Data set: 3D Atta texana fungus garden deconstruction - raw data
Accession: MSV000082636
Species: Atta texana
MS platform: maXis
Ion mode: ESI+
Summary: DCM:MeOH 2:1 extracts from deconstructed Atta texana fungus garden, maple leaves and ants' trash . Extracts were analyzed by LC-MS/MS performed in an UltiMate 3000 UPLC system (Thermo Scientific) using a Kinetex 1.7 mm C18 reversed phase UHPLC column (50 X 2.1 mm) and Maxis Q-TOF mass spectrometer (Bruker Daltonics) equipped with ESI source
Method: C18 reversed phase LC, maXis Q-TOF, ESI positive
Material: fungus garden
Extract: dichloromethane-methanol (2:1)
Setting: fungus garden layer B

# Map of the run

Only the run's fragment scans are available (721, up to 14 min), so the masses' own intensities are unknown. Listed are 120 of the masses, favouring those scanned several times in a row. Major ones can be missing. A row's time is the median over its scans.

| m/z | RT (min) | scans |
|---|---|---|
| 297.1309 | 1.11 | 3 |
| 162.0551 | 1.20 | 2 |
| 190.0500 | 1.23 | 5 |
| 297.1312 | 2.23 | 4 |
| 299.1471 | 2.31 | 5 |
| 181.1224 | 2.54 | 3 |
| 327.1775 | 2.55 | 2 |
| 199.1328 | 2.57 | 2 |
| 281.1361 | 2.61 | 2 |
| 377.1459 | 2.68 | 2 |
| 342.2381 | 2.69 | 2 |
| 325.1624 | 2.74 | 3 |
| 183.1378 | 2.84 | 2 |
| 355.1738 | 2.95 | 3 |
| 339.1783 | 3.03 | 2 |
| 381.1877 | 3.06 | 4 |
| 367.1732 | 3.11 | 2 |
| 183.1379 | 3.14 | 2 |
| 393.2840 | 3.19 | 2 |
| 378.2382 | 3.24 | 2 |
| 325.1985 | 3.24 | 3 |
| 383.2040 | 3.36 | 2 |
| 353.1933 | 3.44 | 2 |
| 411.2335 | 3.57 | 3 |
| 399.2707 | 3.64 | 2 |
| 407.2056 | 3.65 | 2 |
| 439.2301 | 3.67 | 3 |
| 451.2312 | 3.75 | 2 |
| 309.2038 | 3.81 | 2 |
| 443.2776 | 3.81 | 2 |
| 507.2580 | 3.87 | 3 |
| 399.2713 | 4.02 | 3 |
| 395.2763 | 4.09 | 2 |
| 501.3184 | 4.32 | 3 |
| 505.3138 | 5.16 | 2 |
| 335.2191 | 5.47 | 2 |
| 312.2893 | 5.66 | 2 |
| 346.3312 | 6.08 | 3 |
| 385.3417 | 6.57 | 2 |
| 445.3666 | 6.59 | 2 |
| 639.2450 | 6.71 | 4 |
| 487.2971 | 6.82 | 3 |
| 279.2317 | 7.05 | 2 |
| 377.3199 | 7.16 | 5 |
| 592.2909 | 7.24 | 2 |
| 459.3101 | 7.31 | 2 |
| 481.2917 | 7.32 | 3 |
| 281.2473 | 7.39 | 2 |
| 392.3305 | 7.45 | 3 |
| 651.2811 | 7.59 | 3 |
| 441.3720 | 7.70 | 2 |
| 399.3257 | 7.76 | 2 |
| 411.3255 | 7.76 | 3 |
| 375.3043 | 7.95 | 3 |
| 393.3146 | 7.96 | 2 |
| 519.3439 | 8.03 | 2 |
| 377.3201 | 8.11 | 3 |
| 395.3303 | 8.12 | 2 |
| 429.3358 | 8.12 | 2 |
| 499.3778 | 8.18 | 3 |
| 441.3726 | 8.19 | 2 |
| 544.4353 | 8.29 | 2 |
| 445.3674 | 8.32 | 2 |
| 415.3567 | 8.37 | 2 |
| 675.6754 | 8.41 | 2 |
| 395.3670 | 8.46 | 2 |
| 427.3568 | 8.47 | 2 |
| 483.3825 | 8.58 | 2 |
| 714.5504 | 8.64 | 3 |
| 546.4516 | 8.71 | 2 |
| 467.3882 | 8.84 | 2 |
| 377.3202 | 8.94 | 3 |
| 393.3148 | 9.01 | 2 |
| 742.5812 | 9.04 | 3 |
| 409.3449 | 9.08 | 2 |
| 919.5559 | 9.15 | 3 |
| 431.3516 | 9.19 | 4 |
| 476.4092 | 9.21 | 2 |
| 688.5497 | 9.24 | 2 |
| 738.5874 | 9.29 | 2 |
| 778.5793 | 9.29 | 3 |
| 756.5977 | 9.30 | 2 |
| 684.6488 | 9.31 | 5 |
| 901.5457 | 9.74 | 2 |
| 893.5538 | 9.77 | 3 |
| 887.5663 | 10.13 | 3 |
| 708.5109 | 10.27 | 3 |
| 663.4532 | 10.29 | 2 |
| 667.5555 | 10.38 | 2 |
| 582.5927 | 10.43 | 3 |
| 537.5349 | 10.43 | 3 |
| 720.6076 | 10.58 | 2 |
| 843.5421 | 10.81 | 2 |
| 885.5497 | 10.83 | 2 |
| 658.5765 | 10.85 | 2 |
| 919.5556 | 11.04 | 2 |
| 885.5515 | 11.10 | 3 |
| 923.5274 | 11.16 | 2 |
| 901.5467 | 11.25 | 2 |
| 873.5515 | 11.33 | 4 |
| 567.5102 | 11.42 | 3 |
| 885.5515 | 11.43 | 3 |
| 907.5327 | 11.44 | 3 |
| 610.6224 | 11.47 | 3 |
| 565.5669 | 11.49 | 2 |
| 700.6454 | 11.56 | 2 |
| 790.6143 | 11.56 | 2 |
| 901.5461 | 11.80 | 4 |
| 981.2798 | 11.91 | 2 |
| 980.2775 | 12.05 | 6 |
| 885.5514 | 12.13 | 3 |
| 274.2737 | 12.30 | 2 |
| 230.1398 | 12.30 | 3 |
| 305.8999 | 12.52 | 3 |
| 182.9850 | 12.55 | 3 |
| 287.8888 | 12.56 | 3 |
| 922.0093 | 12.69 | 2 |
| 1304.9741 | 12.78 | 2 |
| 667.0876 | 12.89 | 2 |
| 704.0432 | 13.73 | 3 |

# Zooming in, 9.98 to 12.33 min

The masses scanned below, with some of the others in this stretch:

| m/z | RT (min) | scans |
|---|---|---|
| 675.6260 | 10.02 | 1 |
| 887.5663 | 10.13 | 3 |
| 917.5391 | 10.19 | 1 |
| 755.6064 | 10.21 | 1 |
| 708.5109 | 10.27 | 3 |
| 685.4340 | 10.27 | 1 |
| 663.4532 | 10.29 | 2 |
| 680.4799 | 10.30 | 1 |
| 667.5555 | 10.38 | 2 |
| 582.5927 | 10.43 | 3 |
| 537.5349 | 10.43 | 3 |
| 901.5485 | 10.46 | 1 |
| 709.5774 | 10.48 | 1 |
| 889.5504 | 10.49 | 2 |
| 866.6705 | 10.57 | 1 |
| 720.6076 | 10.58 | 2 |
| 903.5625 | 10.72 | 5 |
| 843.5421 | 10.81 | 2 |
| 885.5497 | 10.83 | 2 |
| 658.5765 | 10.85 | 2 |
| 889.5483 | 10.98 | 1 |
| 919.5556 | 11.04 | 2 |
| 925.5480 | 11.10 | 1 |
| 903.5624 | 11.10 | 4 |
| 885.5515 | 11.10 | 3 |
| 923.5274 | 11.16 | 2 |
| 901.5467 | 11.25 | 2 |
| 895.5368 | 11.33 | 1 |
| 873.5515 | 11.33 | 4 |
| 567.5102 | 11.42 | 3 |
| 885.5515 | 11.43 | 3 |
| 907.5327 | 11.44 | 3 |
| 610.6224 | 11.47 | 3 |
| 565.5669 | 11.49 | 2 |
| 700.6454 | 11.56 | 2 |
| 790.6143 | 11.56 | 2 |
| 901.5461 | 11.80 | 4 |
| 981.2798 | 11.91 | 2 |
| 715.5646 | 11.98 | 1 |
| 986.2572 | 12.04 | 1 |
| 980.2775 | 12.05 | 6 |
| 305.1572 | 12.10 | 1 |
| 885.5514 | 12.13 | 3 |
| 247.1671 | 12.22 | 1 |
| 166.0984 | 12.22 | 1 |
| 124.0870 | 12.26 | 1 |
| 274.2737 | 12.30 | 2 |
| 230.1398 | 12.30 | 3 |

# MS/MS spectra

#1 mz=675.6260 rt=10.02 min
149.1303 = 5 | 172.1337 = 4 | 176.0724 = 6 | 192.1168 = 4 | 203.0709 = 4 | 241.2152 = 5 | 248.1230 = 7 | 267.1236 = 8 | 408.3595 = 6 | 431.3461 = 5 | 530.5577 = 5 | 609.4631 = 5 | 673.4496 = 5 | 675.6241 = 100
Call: Tentative composition C42H84NaO4+. This ion alone may not settle the call.

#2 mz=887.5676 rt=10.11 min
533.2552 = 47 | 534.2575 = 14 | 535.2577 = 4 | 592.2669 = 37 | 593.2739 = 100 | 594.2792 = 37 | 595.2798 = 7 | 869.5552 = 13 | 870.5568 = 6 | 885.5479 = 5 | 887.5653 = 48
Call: Likely formula C55H74N4O6 ([M+H]+, ion C55H75N4O6+). Confidence 0.98. Likely class: Tetrapyrroles and derivatives.
Fragment ions:
- 887.5653 = precursor
- 869.5552 = C55H73N4O5+ (loss of H2O)
- 593.2739 = C35H37N4O5+
- 592.2669 = C37H38NO6+
- 533.2552 = C33H33N4O3+

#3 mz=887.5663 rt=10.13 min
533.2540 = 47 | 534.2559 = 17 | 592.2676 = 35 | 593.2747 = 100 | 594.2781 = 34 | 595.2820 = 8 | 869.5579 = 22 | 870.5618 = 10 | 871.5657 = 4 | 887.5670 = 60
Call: Likely formula C55H74N4O6 ([M+H]+, ion C55H75N4O6+). Confidence 0.98. Likely class: Tetrapyrroles and derivatives.
Fragment ions:
- 887.5670 = precursor
- 869.5579 = C55H73N4O5+ (loss of H2O)
- 593.2747 = C35H37N4O5+
- 592.2676 = C37H38NO6+
- 533.2540 = C33H33N4O3+

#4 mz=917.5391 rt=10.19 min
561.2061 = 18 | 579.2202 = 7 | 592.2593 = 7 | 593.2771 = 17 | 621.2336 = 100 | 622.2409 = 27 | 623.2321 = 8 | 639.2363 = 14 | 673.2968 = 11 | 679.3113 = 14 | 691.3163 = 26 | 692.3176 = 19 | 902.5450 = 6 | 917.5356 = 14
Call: Likely formula C55H72N4O8 ([M+H]+, ion C55H73N4O8+). A better scan would help confirm this. Confidence 0.73.
Fragment ions:
- 917.5356 = precursor
- 692.3176 = C42H46NO8+
- 691.3163 = C42H45NO8+•
- 679.3113 = C39H43N4O7+
- 622.2409 = C37H36NO8+
- 621.2336 = C35H33N4O7+
- 593.2771 = C35H37N4O5+

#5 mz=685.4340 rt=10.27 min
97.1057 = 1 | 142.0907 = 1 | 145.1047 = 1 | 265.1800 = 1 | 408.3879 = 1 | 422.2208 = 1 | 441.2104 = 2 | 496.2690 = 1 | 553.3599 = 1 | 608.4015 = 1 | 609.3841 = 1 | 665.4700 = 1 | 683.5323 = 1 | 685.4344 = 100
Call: Tentative composition C42H63NaO4P+. This ion alone may not settle the call.

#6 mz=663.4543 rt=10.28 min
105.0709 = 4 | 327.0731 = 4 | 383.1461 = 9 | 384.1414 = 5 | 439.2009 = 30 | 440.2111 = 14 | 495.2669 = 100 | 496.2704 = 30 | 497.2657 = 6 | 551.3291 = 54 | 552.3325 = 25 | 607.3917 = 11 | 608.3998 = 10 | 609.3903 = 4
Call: Level 2: Tris(2,4-di-tert-butylphenyl)phosphate | C42H63O4P | [M+H]+ | CC(C)(C)c1ccc(OP(=O)(Oc2ccc(C(C)(C)C)cc2C(C)(C)C)Oc2ccc(C(C)(C)C)cc2C(C)(C)C)c(C(C)(C)C)c1. Class: Organic phosphoric acids and derivatives.
Fragment ions:
- 608.3998 = C38H57O4P+•
- 607.3917 = C38H56O4P+ (loss of C4H8)
- 551.3291 = C34H48O4P+ (loss of C8H16)
- 495.2669 = C30H40O4P+ (loss of C12H24)
- 440.2111 = C26H33O4P+•
- 439.2009 = C26H32O4P+

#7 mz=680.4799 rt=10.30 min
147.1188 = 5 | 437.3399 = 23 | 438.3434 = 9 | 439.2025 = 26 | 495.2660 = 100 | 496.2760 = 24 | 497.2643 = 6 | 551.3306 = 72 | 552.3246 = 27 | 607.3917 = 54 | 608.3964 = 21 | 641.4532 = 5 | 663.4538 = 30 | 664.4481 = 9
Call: Elutes with scan 6, and together they fit one molecule, C42H63O4P, as [M+H]+ there and [M+NH4]+ here. The ion is then C42H67NO4P+.
Fragment ions:
- 664.4481 = C41H63NO4P+ (loss of CH4)
- 663.4538 = C42H64O4P+ (loss of NH3)
- 607.3917 = C38H56O4P+ (loss of C4H11N)
- 552.3246 = C33H47NO4P+ (loss of C9H20)
- 551.3306 = C34H48O4P+ (loss of C8H19N)
- 495.2660 = C30H40O4P+ (loss of C12H27N)
- 439.2025 = C26H32O4P+

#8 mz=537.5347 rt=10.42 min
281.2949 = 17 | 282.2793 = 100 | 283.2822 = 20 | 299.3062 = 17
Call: [M+H]+ of C34H68N2O2; a weak lead is N-[2-(hexadecanoylamino)ethyl]hexadecanamide, CCCCCCCCCCCCCCCC(=O)NCCNC(=O)CCCCCCCCCCCCCCC or something close to it. Confidence 0.68. Likely class: Fatty Acyls.
Fragment ions:
- 299.3062 = C18H39N2O+
- 282.2793 = C18H36NO+
- 281.2949 = C18H37N2+

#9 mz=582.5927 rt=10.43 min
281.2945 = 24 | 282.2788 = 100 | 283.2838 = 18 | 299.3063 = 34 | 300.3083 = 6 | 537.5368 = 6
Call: [M+NH4]+ of C36H72N2O2; probably N-[2-(hexadecanoylamino)ethyl]octadecanamide, CCCCCCCCCCCCCCCCCC(=O)NCCNC(=O)CCCCCCCCCCCCCCC or a near isomer. Confidence 0.71.
Fragment ions:
- 537.5368 = C34H69N2O2+ (loss of C2H7N)
- 299.3063 = C18H39N2O+
- 282.2788 = C18H36NO+
- 281.2945 = C18H37N2+

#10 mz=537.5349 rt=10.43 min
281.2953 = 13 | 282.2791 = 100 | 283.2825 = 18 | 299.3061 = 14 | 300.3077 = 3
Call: [M+H]+ of C34H68N2O2; a weak lead is N-[2-(hexadecanoylamino)ethyl]hexadecanamide, CCCCCCCCCCCCCCCC(=O)NCCNC(=O)CCCCCCCCCCCCCCC or something close to it. Confidence 0.68. Likely class: Fatty Acyls.
Fragment ions:
- 299.3061 = C18H39N2O+
- 282.2791 = C18H36NO+
- 281.2953 = C18H37N2+

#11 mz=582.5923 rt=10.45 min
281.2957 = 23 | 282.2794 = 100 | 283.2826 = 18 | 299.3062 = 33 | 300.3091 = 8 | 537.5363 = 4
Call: [M+NH4]+ of C36H72N2O2; probably N-[2-(hexadecanoylamino)ethyl]octadecanamide, CCCCCCCCCCCCCCCCCC(=O)NCCNC(=O)CCCCCCCCCCCCCCC or a near isomer. Confidence 0.71.
Fragment ions:
- 299.3062 = C18H39N2O+
- 282.2794 = C18H36NO+
- 281.2957 = C18H37N2+

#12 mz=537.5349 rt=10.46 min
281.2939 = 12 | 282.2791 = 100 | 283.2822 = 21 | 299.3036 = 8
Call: [M+H]+ of C34H68N2O2; a weak lead is N-[2-(hexadecanoylamino)ethyl]hexadecanamide, CCCCCCCCCCCCCCCC(=O)NCCNC(=O)CCCCCCCCCCCCCCC or something close to it. Confidence 0.68. Likely class: Fatty Acyls.
Fragment ions:
- 282.2791 = C18H36NO+
- 281.2939 = C18H37N2+

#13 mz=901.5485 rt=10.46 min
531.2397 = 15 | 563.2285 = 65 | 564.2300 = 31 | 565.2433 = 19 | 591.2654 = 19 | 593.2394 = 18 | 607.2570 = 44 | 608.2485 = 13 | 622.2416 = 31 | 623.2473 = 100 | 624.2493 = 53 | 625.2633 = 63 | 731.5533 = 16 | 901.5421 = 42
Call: Tentative composition C55H73N4O7+. A better scan would help confirm this. Confidence 0.72.
Fragment ions:
- 901.5421 = precursor
- 625.2633 = C35H37N4O7+
- 623.2473 = C35H35N4O7+
- 622.2416 = C35H34N4O7+•
- 608.2485 = C36H36N2O7+•
- 607.2570 = C35H35N4O6+
- 593.2394 = C34H33N4O6+
- 565.2433 = C33H33N4O5+
- 563.2285 = C33H31N4O5+

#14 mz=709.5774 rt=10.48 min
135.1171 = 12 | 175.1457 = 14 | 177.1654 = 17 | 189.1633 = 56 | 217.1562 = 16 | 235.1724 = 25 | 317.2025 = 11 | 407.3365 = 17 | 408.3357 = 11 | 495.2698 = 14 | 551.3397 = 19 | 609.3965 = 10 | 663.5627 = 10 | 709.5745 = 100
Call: Tentative composition C46H77O5+. A better scan would help confirm this.

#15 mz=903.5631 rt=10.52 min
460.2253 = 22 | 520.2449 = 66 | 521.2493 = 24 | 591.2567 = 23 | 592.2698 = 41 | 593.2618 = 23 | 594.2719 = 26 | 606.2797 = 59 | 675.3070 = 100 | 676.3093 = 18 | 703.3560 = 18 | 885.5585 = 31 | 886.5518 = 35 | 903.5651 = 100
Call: Likely formula C55H74N4O7 ([M+H]+, ion C55H75N4O7+). A better scan would help confirm this. Confidence 0.77.
Fragment ions:
- 903.5651 = precursor
- 675.3070 = C41H43N2O7+
- 594.2719 = C36H38N2O6+•
- 593.2618 = C36H37N2O6+
- 592.2698 = C37H38NO6+
- 591.2567 = C35H35N4O5+
- 520.2449 = C29H34N3O6+

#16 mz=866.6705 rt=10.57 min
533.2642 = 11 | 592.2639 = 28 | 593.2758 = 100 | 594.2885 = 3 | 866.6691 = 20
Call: Tentative composition C48H93NNaO10+. This ion alone may not settle the call. Some main peaks are unassigned, so the spectrum may be mixed.

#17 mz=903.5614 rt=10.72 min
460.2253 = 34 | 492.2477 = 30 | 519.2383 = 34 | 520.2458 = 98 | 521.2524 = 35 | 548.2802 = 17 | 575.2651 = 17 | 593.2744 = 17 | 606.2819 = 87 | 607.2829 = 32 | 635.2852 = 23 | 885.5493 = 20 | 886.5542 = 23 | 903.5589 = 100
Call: Likely formula C55H74N4O7 ([M+H]+, ion C55H75N4O7+). A better scan would help confirm this. Confidence 0.74.
Fragment ions:
- 903.5589 = precursor
- 885.5493 = C55H73N4O6+ (loss of H2O)
- 635.2852 = C37H39N4O6+
- 606.2819 = C38H40NO6+
- 593.2744 = C35H37N4O5+
- 575.2651 = C35H35N4O4+
- 548.2802 = C36H38NO4+
- 492.2477 = C28H34N3O5+

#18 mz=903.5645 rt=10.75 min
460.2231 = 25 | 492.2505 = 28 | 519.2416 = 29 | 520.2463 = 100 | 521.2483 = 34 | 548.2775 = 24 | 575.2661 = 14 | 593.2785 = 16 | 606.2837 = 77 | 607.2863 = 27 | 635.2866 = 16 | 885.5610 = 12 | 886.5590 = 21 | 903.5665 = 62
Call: Tentative composition C55H75N4O7+. A better scan would help confirm this. Confidence 0.70.
Fragment ions:
- 903.5665 = precursor
- 886.5590 = C55H74N4O6+•
- 635.2866 = C37H39N4O6+
- 606.2837 = C38H40NO6+
- 593.2785 = C37H39NO6+•
- 575.2661 = C35H35N4O4+
- 519.2416 = C34H33NO4+•
- 460.2231 = C27H30N3O4+

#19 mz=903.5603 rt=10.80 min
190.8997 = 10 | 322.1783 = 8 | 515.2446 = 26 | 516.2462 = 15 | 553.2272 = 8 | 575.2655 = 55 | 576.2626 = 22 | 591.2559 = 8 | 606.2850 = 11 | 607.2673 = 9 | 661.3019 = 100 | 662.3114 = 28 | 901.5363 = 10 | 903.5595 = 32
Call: Tentative composition C55H75N4O7+. A better scan would help confirm this. Confidence 0.73.
Fragment ions:
- 903.5595 = precursor
- 662.3114 = C41H44NO7+
- 661.3019 = C39H41N4O6+
- 607.2673 = C38H39O7+
- 606.2850 = C38H40NO6+
- 576.2626 = C36H36N2O5+•
- 575.2655 = C35H35N4O4+
- 516.2462 = C30H34N3O5+

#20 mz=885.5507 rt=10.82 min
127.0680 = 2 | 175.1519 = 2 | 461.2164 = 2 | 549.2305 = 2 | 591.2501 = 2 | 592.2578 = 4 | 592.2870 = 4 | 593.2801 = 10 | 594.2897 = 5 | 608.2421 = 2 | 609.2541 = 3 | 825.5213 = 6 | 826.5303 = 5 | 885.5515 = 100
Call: Tentative composition C55H73N4O6+.

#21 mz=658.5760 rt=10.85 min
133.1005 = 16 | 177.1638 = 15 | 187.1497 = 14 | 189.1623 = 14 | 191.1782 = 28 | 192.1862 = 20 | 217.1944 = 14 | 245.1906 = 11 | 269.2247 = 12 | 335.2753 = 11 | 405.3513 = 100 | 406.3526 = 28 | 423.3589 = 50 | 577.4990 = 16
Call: Likely formula C42H72O4 ([M+NH4]+, ion C42H76NO4+). Some main peaks are unassigned, so the spectrum may be mixed.

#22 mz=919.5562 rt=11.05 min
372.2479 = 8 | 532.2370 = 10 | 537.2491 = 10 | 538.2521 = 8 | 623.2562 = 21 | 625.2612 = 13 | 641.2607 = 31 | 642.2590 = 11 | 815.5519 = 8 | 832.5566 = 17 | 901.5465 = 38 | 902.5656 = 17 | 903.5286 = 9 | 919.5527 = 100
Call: Tentative composition C55H75N4O8+. Confidence 0.60. Likely class: Tetrapyrroles and derivatives.
Fragment ions:
- 919.5527 = precursor
- 903.5286 = C54H71N4O8+ (loss of CH4)
- 901.5465 = C55H73N4O7+ (loss of H2O)
- 641.2607 = C35H37N4O8+
- 538.2521 = C29H36N3O7+
- 532.2370 = C34H32N2O4+•
- 372.2479 = C18H34N3O5+

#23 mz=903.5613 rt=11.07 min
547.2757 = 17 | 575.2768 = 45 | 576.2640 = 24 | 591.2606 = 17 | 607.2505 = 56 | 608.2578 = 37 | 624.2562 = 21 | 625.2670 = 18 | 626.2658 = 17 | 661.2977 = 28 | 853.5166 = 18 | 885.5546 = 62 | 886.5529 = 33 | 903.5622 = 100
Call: Tentative composition C55H75N4O7+. A better scan would help confirm this.

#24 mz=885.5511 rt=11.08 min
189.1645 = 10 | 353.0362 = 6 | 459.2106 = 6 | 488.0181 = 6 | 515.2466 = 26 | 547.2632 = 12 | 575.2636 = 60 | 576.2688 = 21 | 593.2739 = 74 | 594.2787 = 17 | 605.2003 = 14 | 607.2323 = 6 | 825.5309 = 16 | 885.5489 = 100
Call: Tentative composition C55H73N4O6+. Confidence 0.81. Likely class: Tetrapyrroles and derivatives.
Fragment ions:
- 885.5489 = precursor
- 825.5309 = C53H69N4O4+ (loss of C2H4O2)
- 593.2739 = C35H37N4O5+
- 575.2636 = C35H35N4O4+
- 515.2466 = C35H33NO3+•
- 459.2106 = C36H27+
- 189.1645 = C14H21+

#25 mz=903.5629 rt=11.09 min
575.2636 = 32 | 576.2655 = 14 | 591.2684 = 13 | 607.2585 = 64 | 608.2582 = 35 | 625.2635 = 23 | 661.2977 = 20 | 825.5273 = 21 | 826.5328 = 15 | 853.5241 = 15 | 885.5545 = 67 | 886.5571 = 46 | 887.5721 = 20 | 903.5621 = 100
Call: Likely formula C55H74N4O7 ([M+H]+, ion C55H75N4O7+). Confidence 0.81. Likely class: Tetrapyrroles and derivatives.
Possible structures for C55H74N4O7 [M+H]+ (probability):
- C=Cc1c(C)c2cc3nc(c4c5nc(cc6[nH]c(cc1[nH]2)c(C)c6CC)C(C)=C5C(=O)OC4(O)C(=O)OC)C(CCC(=O)OCC=C(C)CCCC(C)CCCC(C)CCCC(C)C)C3C: 18%
- C=Cc1c(C)c2cc3nc(c4c5[nH]c(cc6nc(cc1[nH]2)C(CO)=C6CC)c(C)c5C(=O)C4(O)C(=O)OC)C(CCC(=O)OCC=C(C)CCCC(C)CCCC(C)CCCC(C)C)C3C (in silico): 3%
- not listed: 79%
Fragment ions:
- 903.5621 = precursor
- 886.5571 = C55H74N4O6+•
- 885.5545 = C55H73N4O6+ (loss of H2O)
- 853.5241 = C54H69N4O5+
- 826.5328 = C50H72N3O7+ (loss of C5H3N)
- 625.2635 = C35H37N4O7+
- 607.2585 = C37H37NO7+•
- 575.2636 = C35H35N4O4+

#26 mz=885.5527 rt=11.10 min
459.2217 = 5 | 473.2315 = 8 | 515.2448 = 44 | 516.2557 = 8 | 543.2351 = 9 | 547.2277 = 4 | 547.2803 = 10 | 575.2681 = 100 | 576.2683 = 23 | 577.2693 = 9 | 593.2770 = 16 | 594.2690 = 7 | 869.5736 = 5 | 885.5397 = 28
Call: Likely formula C55H72N4O6 ([M+H]+, ion C55H73N4O6+). Confidence 0.71. Likely class: Tetrapyrroles and derivatives. A better scan would help confirm this.
Possible structures for C55H72N4O6 [M+H]+ (probability):
- Pheophytin-b, C=Cc1c(C)c2cc3nc(c4c5[nH]c(cc6nc(cc1[nH]2)C(C=O)=C6CC)c(C)c5C(=O)C4C(=O)OC)C(CCC(=O)OCC=C(C)CCCC(C)CCCC(C)CCCC(C)C)C3C: 5%
- C=CC1=C(C)C2=NC1=CC1=NC(=C(CC)C1=CO)C=c1[nH]c3c(c1C)C(=O)C(C(=O)OC)C=3C1=NC(=C2)C(C)C1CCC(=O)OCC=C(C)CCCC(C)CCCC(C)CCCC(C)C: 4%
- C=CC1=C(C)c2cc3[nH]c(c4c5nc(cc6[nH]c(cc1n2)c(C=O)c6CC)C(C)=C5C(=O)C4C(=O)OC)C(CCC(=O)OCC=C(C)CCCC(C)CCCC(C)CCCC(C)C)C3C: 4%
- C=CC1=C(CO)c2cc3[nH]c(cc4nc(c5c6[nH]c(cc1n2)c(C)c6C(O)=C5C(=O)OC)C(CCC(=O)OCC=C(C)CCCC(C)CCCC(C)CCCC(C)C)C4C)c(C)c3C=C: 4%
- not listed: 83%
Fragment ions:
- 593.2770 = C35H37N4O5+
- 575.2681 = C37H37NO5+•
- 547.2803 = C32H39N2O6+
- 459.2217 = C23H31N4O6+

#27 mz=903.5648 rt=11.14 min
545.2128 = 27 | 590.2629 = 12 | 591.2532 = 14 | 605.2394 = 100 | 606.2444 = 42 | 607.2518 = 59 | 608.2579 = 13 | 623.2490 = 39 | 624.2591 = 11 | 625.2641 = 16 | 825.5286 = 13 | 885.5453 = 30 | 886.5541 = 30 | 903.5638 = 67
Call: Tentative composition C55H75N4O7+. Confidence 0.51.
Possible structures for C55H74N4O7 [M+H]+ (probability):
- C=Cc1c(C)c2cc3nc(c4c5[nH]c(cc6nc(cc1[nH]2)C(C=O)=C6CC)c(C)c5C(=O)C4(O)C(=O)OC)C(CCC(=O)OCCC(C)CCCC(C)CCCC(C)CCCC(C)C)C3C (in silico): 10%
- not listed: 90%
Fragment ions:
- 903.5638 = precursor
- 825.5286 = C53H69N4O4+ (loss of C2H6O3)
- 625.2641 = C35H37N4O7+
- 624.2591 = C35H36N4O7+•
- 623.2490 = C35H35N4O7+
- 607.2518 = C35H35N4O6+
- 605.2394 = C35H33N4O6+
- 590.2629 = C36H36N3O5+
- 545.2128 = C30H31N3O7+•

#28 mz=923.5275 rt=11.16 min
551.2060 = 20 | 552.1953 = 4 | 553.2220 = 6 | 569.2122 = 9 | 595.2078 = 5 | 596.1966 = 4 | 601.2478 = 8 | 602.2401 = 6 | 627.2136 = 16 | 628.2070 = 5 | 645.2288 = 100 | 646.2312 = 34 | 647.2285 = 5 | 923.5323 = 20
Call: Likely formula C55H72N4O7 ([M+Na]+, ion C55H72N4NaO7+). A better scan would help confirm this. Confidence 0.73.
Fragment ions:
- 923.5323 = precursor
- 645.2288 = C35H34N4NaO7+
- 628.2070 = C35H31N3NaO7+
- 595.2078 = C37H32NaO6+

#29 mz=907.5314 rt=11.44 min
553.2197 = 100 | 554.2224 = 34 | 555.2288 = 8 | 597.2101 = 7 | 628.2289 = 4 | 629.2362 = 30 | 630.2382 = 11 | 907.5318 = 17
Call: Tentative composition C55H72N4NaO6+. Confidence 0.51.
Possible structures for C55H72N4O6 [M+Na]+ (probability):
- Pheophytin-b, C=Cc1c(C)c2cc3nc(c4c5[nH]c(cc6nc(cc1[nH]2)C(C=O)=C6CC)c(C)c5C(=O)C4C(=O)OC)C(CCC(=O)OCC=C(C)CCCC(C)CCCC(C)CCCC(C)C)C3C: 13%
- not listed: 87%
Fragment ions:
- 907.5318 = precursor
- 597.2101 = C34H30N4NaO5+
- 555.2288 = C36H31N2O4+
- 553.2197 = C33H30N4NaO3+

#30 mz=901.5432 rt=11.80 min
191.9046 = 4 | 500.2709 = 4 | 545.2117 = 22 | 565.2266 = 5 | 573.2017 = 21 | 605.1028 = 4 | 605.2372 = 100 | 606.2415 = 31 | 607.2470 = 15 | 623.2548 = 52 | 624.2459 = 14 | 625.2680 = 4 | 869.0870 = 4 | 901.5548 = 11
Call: Tentative composition C55H73N4O7+. A better scan would help confirm this.

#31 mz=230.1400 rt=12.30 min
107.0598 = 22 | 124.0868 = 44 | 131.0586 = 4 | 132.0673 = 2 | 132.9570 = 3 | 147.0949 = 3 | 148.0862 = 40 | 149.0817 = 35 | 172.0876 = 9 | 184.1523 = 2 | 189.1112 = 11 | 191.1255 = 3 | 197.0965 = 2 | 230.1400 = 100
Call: Ion formula C12H16N5+; adduct and structure open. Confidence 1.00. Likely class: Diazines.
Fragment ions:
- 230.1400 = precursor
- 172.0876 = C10H10N3+ (loss of C2H6N2)
- 149.0817 = C7H9N4+ (loss of C5H7N)
- 148.0862 = C8H10N3+ (loss of C4H6N2)
- 124.0868 = C6H10N3+ (loss of C6H6N2)
- 107.0598 = C6H7N2+ (loss of C6H9N3)

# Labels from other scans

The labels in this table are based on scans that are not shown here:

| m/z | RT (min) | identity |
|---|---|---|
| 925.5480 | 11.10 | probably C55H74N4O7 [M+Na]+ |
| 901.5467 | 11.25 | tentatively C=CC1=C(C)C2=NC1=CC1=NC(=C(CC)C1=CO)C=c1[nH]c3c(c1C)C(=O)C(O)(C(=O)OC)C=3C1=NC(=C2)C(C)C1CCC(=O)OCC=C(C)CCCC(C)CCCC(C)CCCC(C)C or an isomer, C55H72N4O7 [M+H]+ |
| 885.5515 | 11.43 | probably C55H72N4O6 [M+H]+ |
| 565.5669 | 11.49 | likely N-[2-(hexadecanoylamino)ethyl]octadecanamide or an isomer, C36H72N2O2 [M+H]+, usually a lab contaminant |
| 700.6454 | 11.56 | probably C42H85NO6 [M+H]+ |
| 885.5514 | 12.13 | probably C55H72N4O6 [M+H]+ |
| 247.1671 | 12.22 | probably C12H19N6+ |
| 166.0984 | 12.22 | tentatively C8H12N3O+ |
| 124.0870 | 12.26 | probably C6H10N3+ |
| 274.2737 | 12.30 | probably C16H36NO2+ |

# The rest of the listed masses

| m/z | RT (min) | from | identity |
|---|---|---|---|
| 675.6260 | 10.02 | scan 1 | tentatively C42H84NaO4+ |
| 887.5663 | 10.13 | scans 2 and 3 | probably C55H74N4O6 [M+H]+ |
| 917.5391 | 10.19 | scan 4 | probably C55H72N4O8 [M+H]+ |
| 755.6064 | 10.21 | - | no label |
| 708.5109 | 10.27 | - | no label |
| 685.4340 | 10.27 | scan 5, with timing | probably [M+Na]+ of the molecule that gives 663.4532 (putatively Tris(2,4-di-tert-butylphenyl)phosphate), usually a lab contaminant |
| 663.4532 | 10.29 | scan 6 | putatively Tris(2,4-di-tert-butylphenyl)phosphate, C42H63O4P [M+H]+, usually a lab contaminant |
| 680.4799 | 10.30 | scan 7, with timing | probably [M+NH4]+ of the molecule that gives 663.4532 (putatively Tris(2,4-di-tert-butylphenyl)phosphate), usually a lab contaminant |
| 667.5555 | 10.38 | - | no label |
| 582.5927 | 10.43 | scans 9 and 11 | likely N-[2-(hexadecanoylamino)ethyl]octadecanamide or an isomer, C36H72N2O2 [M+NH4]+, usually a lab contaminant |
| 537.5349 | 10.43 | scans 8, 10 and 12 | tentatively N-[2-(hexadecanoylamino)ethyl]hexadecanamide or an isomer, C34H68N2O2 [M+H]+, usually a lab contaminant |
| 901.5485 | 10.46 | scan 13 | tentatively C55H73N4O7+ |
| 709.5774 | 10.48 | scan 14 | tentatively C46H77O5+ |
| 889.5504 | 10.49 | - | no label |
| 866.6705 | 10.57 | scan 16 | tentatively C48H93NNaO10+ (the spectrum may be mixed) |
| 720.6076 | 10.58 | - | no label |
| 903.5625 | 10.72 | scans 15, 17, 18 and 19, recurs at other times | probably C55H74N4O7 [M+H]+ (perhaps background, or a peak's tail) |
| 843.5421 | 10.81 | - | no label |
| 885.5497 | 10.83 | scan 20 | tentatively C55H73N4O6+ |
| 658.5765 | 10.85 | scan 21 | probably C42H72O4 [M+NH4]+ (the spectrum may be mixed) |
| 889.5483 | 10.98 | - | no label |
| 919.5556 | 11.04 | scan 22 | tentatively C55H75N4O8+ |
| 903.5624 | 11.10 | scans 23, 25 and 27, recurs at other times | probably C55H74N4O7 [M+H]+ (perhaps background, or a peak's tail) |
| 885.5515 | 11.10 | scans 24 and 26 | probably C55H72N4O6 [M+H]+ |
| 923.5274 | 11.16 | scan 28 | probably C55H72N4O7 [M+Na]+ |
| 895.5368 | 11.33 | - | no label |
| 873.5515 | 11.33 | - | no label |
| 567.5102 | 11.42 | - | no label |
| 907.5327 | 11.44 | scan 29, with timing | probably [M+Na]+ of the molecule that gives 885.5515 (C55H72N4O6) |
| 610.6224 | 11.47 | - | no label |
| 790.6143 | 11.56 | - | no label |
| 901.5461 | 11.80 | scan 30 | tentatively C55H73N4O7+ |
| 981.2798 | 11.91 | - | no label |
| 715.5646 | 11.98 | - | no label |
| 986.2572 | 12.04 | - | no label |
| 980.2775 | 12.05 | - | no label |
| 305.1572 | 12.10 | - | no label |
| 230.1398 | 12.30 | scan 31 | C12H16N5+ |

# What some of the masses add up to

- At 10.29 min, 3 masses probably come from one molecule, putatively Tris(2,4-di-tert-butylphenyl)phosphate (C42H63O4P), usually a lab contaminant: 663.4532 [M+H]+, 685.4340 [M+Na]+ and 680.4799 [M+NH4]+.
- At 11.43 min, 2 masses probably come from one molecule, C55H72N4O6: 885.5515 [M+H]+ and 907.5327 [M+Na]+.